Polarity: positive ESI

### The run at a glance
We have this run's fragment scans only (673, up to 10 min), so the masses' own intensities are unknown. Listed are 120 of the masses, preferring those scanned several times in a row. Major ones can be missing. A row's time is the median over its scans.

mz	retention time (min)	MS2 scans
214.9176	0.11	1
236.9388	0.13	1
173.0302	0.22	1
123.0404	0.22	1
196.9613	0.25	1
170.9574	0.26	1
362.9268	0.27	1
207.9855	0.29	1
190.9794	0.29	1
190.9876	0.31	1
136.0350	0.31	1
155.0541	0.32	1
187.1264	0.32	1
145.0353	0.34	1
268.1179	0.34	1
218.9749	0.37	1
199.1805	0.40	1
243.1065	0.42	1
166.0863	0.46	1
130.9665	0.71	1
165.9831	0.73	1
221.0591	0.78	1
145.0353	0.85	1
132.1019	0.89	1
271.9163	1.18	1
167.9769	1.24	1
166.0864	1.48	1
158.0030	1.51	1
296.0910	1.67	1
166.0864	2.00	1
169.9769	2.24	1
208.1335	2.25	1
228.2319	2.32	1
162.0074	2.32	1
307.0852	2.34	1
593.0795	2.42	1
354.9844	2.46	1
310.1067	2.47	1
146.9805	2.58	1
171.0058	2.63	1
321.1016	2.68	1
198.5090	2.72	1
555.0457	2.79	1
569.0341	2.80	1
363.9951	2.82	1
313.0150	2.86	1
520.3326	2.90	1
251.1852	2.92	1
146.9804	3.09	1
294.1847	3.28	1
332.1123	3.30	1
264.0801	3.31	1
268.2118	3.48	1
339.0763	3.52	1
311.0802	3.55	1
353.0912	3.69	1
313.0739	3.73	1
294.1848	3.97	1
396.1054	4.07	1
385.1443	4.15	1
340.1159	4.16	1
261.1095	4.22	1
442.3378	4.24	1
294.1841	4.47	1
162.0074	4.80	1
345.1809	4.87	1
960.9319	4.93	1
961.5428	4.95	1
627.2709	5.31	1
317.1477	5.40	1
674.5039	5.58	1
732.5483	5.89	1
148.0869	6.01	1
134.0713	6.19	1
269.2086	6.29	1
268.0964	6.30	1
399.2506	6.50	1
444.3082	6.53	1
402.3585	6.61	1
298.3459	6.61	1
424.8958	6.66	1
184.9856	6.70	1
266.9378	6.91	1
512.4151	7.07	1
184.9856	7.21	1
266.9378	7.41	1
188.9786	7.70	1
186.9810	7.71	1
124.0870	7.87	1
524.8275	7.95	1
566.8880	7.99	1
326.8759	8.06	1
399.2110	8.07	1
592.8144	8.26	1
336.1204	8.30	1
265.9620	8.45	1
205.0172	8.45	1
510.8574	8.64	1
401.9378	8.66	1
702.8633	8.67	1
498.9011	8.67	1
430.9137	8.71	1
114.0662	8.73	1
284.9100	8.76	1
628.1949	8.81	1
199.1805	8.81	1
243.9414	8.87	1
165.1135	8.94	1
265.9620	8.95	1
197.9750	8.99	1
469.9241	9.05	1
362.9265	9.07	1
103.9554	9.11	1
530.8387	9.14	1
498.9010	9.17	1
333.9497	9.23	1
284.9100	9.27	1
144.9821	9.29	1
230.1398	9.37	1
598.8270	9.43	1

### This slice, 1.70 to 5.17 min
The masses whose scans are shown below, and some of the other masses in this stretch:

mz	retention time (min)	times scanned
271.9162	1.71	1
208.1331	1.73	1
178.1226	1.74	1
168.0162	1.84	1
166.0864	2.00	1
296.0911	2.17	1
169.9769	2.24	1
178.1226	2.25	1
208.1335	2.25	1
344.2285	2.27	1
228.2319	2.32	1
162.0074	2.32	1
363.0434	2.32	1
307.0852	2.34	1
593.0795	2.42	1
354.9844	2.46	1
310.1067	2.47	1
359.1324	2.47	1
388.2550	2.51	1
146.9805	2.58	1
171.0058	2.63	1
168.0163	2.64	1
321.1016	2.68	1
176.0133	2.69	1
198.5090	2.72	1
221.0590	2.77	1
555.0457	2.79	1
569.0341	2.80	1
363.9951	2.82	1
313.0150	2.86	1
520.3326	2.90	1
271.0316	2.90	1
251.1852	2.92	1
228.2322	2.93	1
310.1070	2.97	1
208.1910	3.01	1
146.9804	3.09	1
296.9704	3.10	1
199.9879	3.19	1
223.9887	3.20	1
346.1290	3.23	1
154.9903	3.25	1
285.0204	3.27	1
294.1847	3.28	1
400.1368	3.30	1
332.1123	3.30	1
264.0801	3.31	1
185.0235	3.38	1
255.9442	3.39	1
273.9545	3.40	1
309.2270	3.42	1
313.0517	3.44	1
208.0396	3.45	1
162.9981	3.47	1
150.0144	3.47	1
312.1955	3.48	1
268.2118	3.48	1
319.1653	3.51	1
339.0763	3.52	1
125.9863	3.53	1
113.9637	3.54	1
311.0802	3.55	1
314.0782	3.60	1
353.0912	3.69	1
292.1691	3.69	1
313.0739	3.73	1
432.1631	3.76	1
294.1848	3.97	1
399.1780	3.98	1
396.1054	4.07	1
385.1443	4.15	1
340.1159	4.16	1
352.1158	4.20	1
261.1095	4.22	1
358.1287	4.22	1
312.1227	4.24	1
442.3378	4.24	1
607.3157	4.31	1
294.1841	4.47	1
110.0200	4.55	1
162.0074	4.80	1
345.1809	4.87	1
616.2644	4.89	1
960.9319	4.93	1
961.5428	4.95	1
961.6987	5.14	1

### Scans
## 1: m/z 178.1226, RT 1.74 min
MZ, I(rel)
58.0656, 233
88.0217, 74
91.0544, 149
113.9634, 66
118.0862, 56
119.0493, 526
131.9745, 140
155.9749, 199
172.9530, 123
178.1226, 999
Ion formula C11H16NO+; adduct and structure open.
Peak formulas, by exact mass: 58.0656: C3H8N+ | 91.0544: C7H7+ | 119.0493: C8H7O+ | 178.1226: precursor
Possible structures for C11H16NO [M]+ (probability): (2-formylphenyl)methyl-trimethylazanium, C[N+](C)(C)Cc1ccccc1C=O: 0.14 | trimethyl(phenacyl)azanium, C[N+](C)(C)CC(=O)c1ccccc1: 0.14 | (3-formylphenyl)methyl-trimethylazanium, C[N+](C)(C)Cc1cccc(C=O)c1: 0.11 | (4-formylphenyl)methyl-trimethylazanium, C[N+](C)(C)Cc1ccc(C=O)cc1: 0.07 | other: 0.54

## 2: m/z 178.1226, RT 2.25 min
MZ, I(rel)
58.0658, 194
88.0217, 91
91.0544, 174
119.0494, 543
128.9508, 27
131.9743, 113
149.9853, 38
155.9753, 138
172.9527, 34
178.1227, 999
Ion formula C11H16NO+; adduct and structure open.
Peak formulas, by exact mass: 58.0658: C3H8N+ | 91.0544: C7H7+ | 119.0494: C8H7O+ | 178.1227: precursor
Possible structures for C11H16NO [M]+ (probability): trimethyl(phenacyl)azanium, C[N+](C)(C)CC(=O)c1ccccc1: 0.23 | (3-formylphenyl)methyl-trimethylazanium, C[N+](C)(C)Cc1cccc(C=O)c1: 0.18 | (2-formylphenyl)methyl-trimethylazanium, C[N+](C)(C)Cc1ccccc1C=O: 0.17 | (4-formylphenyl)methyl-trimethylazanium, C[N+](C)(C)Cc1ccc(C=O)cc1: 0.04 | other: 0.38

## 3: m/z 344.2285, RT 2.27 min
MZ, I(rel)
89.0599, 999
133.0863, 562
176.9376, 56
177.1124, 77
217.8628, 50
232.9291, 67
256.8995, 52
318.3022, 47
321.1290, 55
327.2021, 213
heptaethylene glycol, OCCOCCOCCOCCOCCOCCOCCO; C14H30O8, [M+NH4]+. No standard was run.
Peak formulas, by exact mass: 89.0599: C4H9O2+ | 133.0863: C6H13O3+ | 177.1124: C8H17O4+ | 327.2021: C14H31O8+
Possible structures for C14H30O8 [M+NH4]+ (probability): heptaethylene glycol, OCCOCCOCCOCCOCCOCCOCCO: 0.93 | other: 0.07

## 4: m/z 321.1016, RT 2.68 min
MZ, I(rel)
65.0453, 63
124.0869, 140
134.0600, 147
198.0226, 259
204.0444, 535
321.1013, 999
N4-Acetylsulfamethazine, CC(=O)Nc1ccc(S(=O)(=O)Nc2nc(C)cc(C)n2)cc1; C14H16N4O3S, [M+H]+. No standard was run. Class: Benzene and substituted derivatives.
Peak formulas, by exact mass: 124.0869: C6H10N3+ | 134.0600: C8H8NO+ | 198.0226: C8H8NO3S+ | 204.0444: C6H10N3O3S+ | 321.1013: precursor
Possible structures for C14H16N4O3S [M+H]+ (probability): N4-Acetylsulfamethazine, CC(=O)Nc1ccc(S(=O)(=O)Nc2nc(C)cc(C)n2)cc1: 0.97 | other: 0.03

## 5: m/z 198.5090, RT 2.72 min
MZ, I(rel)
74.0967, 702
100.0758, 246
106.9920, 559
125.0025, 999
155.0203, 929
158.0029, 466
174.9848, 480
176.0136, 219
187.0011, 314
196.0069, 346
Unknown.

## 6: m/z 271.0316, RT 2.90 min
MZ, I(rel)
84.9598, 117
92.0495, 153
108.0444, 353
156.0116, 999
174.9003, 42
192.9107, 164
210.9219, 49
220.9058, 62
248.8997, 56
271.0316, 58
[M+H]+ of C9H10N4O2S2, probably sulfamethizole, Cc1nnc(NS(=O)(=O)c2ccc(N)cc2)s1.
Peak formulas, by exact mass: 92.0495: C6H6N+ | 108.0444: C6H6NO+ | 156.0116: C6H6NO2S+ | 271.0316: precursor
Possible structures for C9H10N4O2S2 [M+H]+ (probability): sulfamethizole, Cc1nnc(NS(=O)(=O)c2ccc(N)cc2)s1: 0.78 | Cc1nsc(NS(=O)(=O)c2ccc(N)cc2)n1: 0.07 | other: 0.15

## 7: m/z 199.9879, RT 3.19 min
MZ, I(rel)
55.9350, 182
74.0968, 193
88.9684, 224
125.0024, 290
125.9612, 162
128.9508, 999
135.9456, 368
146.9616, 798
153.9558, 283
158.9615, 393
Reads as inorganic or metal-containing ion.

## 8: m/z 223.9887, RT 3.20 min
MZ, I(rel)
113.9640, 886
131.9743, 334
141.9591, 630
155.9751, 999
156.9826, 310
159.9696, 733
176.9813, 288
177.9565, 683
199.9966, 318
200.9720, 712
Reads as inorganic or metal-containing ion.

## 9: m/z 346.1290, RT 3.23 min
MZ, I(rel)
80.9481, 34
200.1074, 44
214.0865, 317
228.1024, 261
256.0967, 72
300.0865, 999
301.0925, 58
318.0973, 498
Ranked ion formulas (unconfirmed): C18H20NO6+, score 0.51. Assuming C18H20NO6+: assigned ions: 318.0973 C16H16NO6+, 300.0865 C16H14NO5+, 256.0967 C15H14NO3+, 228.1024 C14H14NO2+, 214.0865 C13H12NO2+, 200.1074 C13H14NO+. Precursor loses C2H4 to 318.0973, C5H8O4 to 214.0865.

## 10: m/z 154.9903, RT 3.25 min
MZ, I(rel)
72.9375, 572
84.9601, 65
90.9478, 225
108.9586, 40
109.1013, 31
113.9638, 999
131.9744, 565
Reads as inorganic or metal-containing ion.

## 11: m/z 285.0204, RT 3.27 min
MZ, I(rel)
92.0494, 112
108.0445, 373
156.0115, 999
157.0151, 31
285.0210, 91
[M+H]+ of C10H9ClN4O2S: Sulfachloropyridazine, Nc1ccc(S(=O)(=O)Nc2ccc(Cl)nn2)cc1, or an isomer much like it. Class: Benzene and substituted derivatives.
Peak formulas, by exact mass: 92.0494: C6H6N+ | 108.0445: C6H6NO+ | 156.0115: C6H6NO2S+ | 285.0210: precursor
Possible structures for C10H9ClN4O2S [M+H]+ (probability): Sulfachloropyridazine, Nc1ccc(S(=O)(=O)Nc2ccc(Cl)nn2)cc1: 0.46 | Sulfaclozine, Nc1ccc(S(=O)(=O)Nc2cncc(Cl)n2)cc1: 0.04 | other: 0.50

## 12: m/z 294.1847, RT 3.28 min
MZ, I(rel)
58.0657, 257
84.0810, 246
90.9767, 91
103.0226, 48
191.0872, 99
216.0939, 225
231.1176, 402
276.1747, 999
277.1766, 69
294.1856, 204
[M+H]+ of C20H23NO, probably E-10-Hydroxyamitriptyline, CN(C)CCC=C1c2ccccc2CC(O)c2ccccc21. Class: Dibenzocycloheptenes.
Peak formulas, by exact mass: 58.0657: C3H8N+ dimethyliminium | 84.0810: C5H10N+ | 216.0939: C17H12+• | 231.1176: C18H15+ | 276.1747: C20H22N+ | 294.1856: precursor
Possible structures for C20H23NO [M+H]+ (probability): E-10-Hydroxyamitriptyline, CN(C)CCC=C1c2ccccc2CC(O)c2ccccc21: 0.71 | CN(C)CCCC1(O)c2ccccc2C=Cc2ccccc21: 0.05 | other: 0.24

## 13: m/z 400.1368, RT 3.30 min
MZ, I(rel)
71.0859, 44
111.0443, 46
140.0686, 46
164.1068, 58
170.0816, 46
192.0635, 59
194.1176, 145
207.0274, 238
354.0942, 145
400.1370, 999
Tentative composition C19H23NNaO7+. This ion alone may not settle the call.
Peak formulas, by exact mass: 71.0859: C5H11+ | 111.0443: C6H7O2+ | 140.0686: C5H11NNaO2+ | 164.1068: C10H14NO+ | 170.0816: C8H12NO3+ | 192.0635: C8H11NNaO3+ | 194.1176: C11H16NO2+ | 207.0274: C8H8NaO5+ | 354.0942: C17H17NNaO6+ | 400.1370: precursor

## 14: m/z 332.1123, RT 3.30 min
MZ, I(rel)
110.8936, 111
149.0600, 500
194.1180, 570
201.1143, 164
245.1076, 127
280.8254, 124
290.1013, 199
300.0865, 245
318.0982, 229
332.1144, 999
Ion formula C17H18NO6+; adduct and structure open.
Peak formulas, by exact mass: 149.0600: C9H9O2+ | 201.1143: C13H15NO+• | 290.1013: C15H16NO5+ | 300.0865: C16H14NO5+ | 318.0982: C16H16NO6+ | 332.1144: precursor
Possible structures for C17H17NO6 [M+H]+ (probability): COC(=O)C1=CNC=C(C(=O)OC)C1c1ccc(C(=O)OC)cc1: 0.05 | COC(=O)CC(c1ccccc1)c1c(O)c(C(=O)OC)c[nH]c1=O: 0.05 | other: 0.90

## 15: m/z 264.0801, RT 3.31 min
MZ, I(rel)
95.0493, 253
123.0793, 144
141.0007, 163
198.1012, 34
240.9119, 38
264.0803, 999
[M+H]+ of C12H13N3O2S, probably N-(4,6-dimethylpyrimidin-2-yl)benzenesulfonamide, Cc1cc(C)nc(NS(=O)(=O)c2ccccc2)n1.
Peak formulas, by exact mass: 95.0493: C6H7O+ | 123.0793: C6H9N3+• | 141.0007: C6H5O2S+ | 264.0803: precursor
Possible structures for C12H13N3O2S [M+H]+ (probability): N-(4,6-dimethylpyrimidin-2-yl)benzenesulfonamide, Cc1cc(C)nc(NS(=O)(=O)c2ccccc2)n1: 0.75 | other: 0.25

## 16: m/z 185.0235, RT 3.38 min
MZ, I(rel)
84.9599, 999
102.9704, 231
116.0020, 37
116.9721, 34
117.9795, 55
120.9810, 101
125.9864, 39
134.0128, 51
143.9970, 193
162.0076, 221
Probably not a sample metabolite as such: calcium adduct ion, CaC5H9N2O3+.

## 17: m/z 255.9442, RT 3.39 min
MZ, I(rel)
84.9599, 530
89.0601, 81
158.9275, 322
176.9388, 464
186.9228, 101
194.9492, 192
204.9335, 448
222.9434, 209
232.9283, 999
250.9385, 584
Reads as inorganic or metal-containing ion.

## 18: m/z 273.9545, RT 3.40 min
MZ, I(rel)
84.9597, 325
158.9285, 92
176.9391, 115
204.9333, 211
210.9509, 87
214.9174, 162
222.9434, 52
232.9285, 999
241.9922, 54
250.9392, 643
Reads as inorganic or metal-containing ion.

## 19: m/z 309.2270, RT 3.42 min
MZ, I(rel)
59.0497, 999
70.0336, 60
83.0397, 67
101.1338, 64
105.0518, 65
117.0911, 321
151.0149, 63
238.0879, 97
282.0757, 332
[M+H]+ of C15H32O6, probably PPG (5), CC(O)COC(C)COC(C)COC(C)COC(C)CO.
Peak formulas, by exact mass: 59.0497: C3H7O+ | 117.0911: C6H13O2+
Possible structures for C15H32O6 [M+H]+ (probability): PPG (5), CC(O)COC(C)COC(C)COC(C)COC(C)CO: 0.82 | other: 0.18

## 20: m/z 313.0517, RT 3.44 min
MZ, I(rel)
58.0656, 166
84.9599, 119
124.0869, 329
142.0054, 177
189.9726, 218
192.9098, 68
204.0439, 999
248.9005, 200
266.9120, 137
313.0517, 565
Tentative composition C12H14ClN4O2S+.

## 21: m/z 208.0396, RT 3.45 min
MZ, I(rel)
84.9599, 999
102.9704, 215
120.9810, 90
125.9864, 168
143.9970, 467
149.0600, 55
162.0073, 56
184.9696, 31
Probably not a sample metabolite as such: calcium adduct ion, CaC7H10N3O2+.

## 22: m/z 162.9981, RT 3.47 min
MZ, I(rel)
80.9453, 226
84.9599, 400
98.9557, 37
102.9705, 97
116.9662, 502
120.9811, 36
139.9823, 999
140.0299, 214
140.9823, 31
Reads as inorganic or metal-containing ion.

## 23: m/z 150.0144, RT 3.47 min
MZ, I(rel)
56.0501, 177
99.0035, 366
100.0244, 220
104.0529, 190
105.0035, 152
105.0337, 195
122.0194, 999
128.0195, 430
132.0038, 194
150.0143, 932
Precursor loses H2O to 132.0038, CO to 122.0194.

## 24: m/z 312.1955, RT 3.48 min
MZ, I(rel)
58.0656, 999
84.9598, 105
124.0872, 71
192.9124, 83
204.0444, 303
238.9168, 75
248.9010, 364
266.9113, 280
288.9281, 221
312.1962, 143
Ion formula C20H26NO2+; adduct and structure open. A better scan would help confirm this. Much of the strong signal is not assigned to this ion.

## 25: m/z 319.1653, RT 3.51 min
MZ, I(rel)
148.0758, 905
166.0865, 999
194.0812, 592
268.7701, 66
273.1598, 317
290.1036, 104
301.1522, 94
Likely formula C17H22N2O4 ([M+H]+, ion C17H23N2O4+).
Peak formulas, by exact mass: 148.0758: C9H10NO+ | 166.0865: C9H12NO2+ | 194.0812: C10H12NO3+ | 273.1598: C16H21N2O2+

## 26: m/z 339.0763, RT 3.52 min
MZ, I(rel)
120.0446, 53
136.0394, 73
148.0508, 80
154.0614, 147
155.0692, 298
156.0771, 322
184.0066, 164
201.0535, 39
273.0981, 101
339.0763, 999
Likely formula C13H14N4O5S ([M+H]+, ion C13H15N4O5S+). Class: Benzene and substituted derivatives.
Peak formulas, by exact mass: 120.0446: C7H6NO+ | 136.0394: C7H6NO2+ | 148.0508: C7H6N3O+ | 154.0614: C6H8N3O2+ | 155.0692: C6H9N3O2+• | 156.0771: C6H10N3O2+ | 184.0066: C7H6NO3S+ | 273.0981: C13H13N4O3+ | 339.0763: precursor
Possible structures for C13H14N4O5S [M+H]+ (probability): COc1cc(NS(=O)(=O)c2ccc(NC=O)cc2)nc(OC)n1: 0.49 | COc1cc(OC)nc(NS(=O)(=O)c2ccc(NC=O)cc2)n1 (in silico): 0.06 | other: 0.45

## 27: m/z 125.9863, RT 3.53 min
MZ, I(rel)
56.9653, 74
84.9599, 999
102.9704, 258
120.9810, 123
Probably not a sample metabolite as such: calcium adduct ion, CaC3H4NO2+.

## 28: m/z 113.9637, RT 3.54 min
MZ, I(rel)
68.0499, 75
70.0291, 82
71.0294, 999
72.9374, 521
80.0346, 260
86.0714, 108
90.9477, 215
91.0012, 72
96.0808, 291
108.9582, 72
Probably not a sample metabolite as such: iron adduct ion, FeC2H4NO+. A better scan would help confirm this.

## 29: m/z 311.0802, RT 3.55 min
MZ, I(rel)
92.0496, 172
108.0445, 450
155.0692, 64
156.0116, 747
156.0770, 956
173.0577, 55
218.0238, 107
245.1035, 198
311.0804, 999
Sulfadimethoxine, C12H14N4O4S, [M+H]+, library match (level 2). SMILES COc1cc(NS(=O)(=O)c2ccc(N)cc2)nc(OC)n1 The spectrum does not separate it from Sulfadoxine (COc1ncnc(NS(=O)(=O)c2ccc(N)cc2)c1OC).
Peak formulas, by exact mass: 92.0496: C6H6N+ | 108.0445: C6H6NO+ | 156.0116: C6H6NO2S+ | 156.0770: C6H10N3O2+ | 218.0238: C6H8N3O4S+ | 245.1035: C12H13N4O2+ | 311.0804: precursor

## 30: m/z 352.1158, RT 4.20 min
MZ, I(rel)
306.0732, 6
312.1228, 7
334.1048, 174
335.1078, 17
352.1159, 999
Likely formula C18H19NO5 ([M+Na]+, ion C18H19NNaO5+).
Peak formulas, by exact mass: 334.1048: C18H17NNaO4+ | 352.1159: precursor

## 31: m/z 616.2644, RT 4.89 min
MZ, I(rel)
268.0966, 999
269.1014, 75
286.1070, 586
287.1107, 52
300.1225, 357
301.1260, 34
Likely formula C17H17NO4 ([2M+NH4]+, ion C34H38N3O8+). This ion alone may not settle the call.
Peak formulas, by exact mass: 268.0966: C16H14NO3+ | 286.1070: C16H16NO4+ | 300.1225: C17H18NO4+

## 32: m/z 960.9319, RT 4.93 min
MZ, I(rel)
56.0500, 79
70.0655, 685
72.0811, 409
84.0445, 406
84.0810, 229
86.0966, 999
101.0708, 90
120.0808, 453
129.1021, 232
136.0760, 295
No confident match or formula.

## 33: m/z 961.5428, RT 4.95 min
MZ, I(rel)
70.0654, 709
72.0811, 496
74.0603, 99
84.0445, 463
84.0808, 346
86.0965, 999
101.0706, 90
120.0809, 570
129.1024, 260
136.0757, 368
No annotation.

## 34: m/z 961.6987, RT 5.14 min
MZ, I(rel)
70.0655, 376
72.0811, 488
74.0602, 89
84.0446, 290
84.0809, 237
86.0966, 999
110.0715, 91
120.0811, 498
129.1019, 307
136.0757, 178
Unknown.

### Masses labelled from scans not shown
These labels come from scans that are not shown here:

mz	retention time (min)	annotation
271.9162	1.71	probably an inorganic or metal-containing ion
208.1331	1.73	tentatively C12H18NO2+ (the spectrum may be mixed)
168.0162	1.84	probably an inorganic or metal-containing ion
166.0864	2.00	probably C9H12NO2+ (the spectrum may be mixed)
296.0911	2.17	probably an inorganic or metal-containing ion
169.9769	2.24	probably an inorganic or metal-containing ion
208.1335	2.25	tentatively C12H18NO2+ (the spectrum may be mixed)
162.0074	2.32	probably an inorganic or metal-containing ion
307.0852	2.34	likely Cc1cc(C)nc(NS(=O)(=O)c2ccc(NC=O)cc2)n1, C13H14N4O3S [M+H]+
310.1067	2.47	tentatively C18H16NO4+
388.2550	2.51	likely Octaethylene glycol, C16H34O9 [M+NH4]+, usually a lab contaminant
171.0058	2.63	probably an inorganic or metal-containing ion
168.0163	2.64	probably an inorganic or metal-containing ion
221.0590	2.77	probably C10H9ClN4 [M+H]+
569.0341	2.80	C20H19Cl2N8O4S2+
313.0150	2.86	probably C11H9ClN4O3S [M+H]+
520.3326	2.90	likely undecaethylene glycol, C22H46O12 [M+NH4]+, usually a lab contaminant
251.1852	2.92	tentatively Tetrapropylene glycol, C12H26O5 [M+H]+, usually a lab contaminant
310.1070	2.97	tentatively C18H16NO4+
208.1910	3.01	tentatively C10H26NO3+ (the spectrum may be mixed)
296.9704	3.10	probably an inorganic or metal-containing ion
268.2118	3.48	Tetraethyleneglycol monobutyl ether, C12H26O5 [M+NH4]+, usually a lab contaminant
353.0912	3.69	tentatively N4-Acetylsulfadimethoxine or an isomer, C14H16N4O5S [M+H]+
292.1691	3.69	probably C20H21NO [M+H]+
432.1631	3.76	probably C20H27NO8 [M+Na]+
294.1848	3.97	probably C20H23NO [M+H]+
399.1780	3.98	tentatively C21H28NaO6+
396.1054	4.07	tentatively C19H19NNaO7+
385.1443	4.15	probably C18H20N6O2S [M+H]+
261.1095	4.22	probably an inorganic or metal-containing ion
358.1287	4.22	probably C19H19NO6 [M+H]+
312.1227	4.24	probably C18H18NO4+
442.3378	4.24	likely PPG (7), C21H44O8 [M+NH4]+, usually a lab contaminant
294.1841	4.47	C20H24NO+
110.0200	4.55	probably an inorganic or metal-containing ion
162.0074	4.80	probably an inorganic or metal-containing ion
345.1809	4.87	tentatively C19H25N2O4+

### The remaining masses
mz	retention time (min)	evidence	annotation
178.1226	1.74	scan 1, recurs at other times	C11H16NO+ (perhaps background, or a peak's tail)
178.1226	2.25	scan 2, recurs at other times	C11H16NO+ (perhaps background, or a peak's tail)
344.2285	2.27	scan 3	heptaethylene glycol, C14H30O8 [M+NH4]+, usually a lab contaminant
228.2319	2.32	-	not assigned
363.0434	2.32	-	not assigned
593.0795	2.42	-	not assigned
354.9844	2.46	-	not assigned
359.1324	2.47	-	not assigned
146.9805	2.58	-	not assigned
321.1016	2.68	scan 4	N4-Acetylsulfamethazine, C14H16N4O3S [M+H]+
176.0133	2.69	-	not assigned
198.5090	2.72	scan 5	not assigned
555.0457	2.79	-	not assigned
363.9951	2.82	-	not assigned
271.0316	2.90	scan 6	likely sulfamethizole, C9H10N4O2S2 [M+H]+, often an added standard
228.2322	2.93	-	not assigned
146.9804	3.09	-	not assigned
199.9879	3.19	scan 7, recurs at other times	probably an inorganic or metal-containing ion (perhaps background, or a peak's tail)
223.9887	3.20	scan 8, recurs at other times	probably an inorganic or metal-containing ion (perhaps background, or a peak's tail)
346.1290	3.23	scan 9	not assigned
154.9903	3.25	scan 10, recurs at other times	probably an inorganic or metal-containing ion (perhaps background, or a peak's tail)
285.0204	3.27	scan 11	Sulfachloropyridazine or an isomer, C10H9ClN4O2S [M+H]+, often an added standard
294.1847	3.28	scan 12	likely E-10-Hydroxyamitriptyline, C20H23NO [M+H]+
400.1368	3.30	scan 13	tentatively C19H23NNaO7+
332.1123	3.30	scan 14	C17H18NO6+
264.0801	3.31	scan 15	likely N-(4,6-dimethylpyrimidin-2-yl)benzenesulfonamide, C12H13N3O2S [M+H]+, often an added standard
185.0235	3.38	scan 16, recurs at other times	probably a calcium adduct ion (perhaps background, or a peak's tail)
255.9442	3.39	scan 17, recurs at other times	probably an inorganic or metal-containing ion (perhaps background, or a peak's tail)
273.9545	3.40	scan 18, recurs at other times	probably an inorganic or metal-containing ion (perhaps background, or a peak's tail)
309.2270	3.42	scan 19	likely PPG (5), C15H32O6 [M+H]+, usually a lab contaminant
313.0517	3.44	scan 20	tentatively C12H14ClN4O2S+
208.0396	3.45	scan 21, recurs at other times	probably a calcium adduct ion (perhaps background, or a peak's tail)
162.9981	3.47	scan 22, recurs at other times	probably an inorganic or metal-containing ion (perhaps background, or a peak's tail)
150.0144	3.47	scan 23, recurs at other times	not assigned (perhaps background, or a peak's tail)
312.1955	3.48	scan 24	probably C20H26NO2+ (the spectrum may be mixed)
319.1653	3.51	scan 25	probably C17H22N2O4 [M+H]+
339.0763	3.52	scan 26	probably C13H14N4O5S [M+H]+
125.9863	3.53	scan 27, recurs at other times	probably a calcium adduct ion (perhaps background, or a peak's tail)
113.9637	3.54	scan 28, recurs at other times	probably an iron adduct ion (perhaps background, or a peak's tail)
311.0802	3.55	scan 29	putatively Sulfadimethoxine or an isomer, C12H14N4O4S [M+H]+, often an added standard
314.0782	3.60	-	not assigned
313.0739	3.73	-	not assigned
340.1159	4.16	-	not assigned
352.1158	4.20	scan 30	probably C18H19NO5 [M+Na]+
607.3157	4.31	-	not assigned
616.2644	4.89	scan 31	probably C17H17NO4 [2M+NH4]+
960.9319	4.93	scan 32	not assigned
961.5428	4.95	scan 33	not assigned
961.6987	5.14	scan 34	not assigned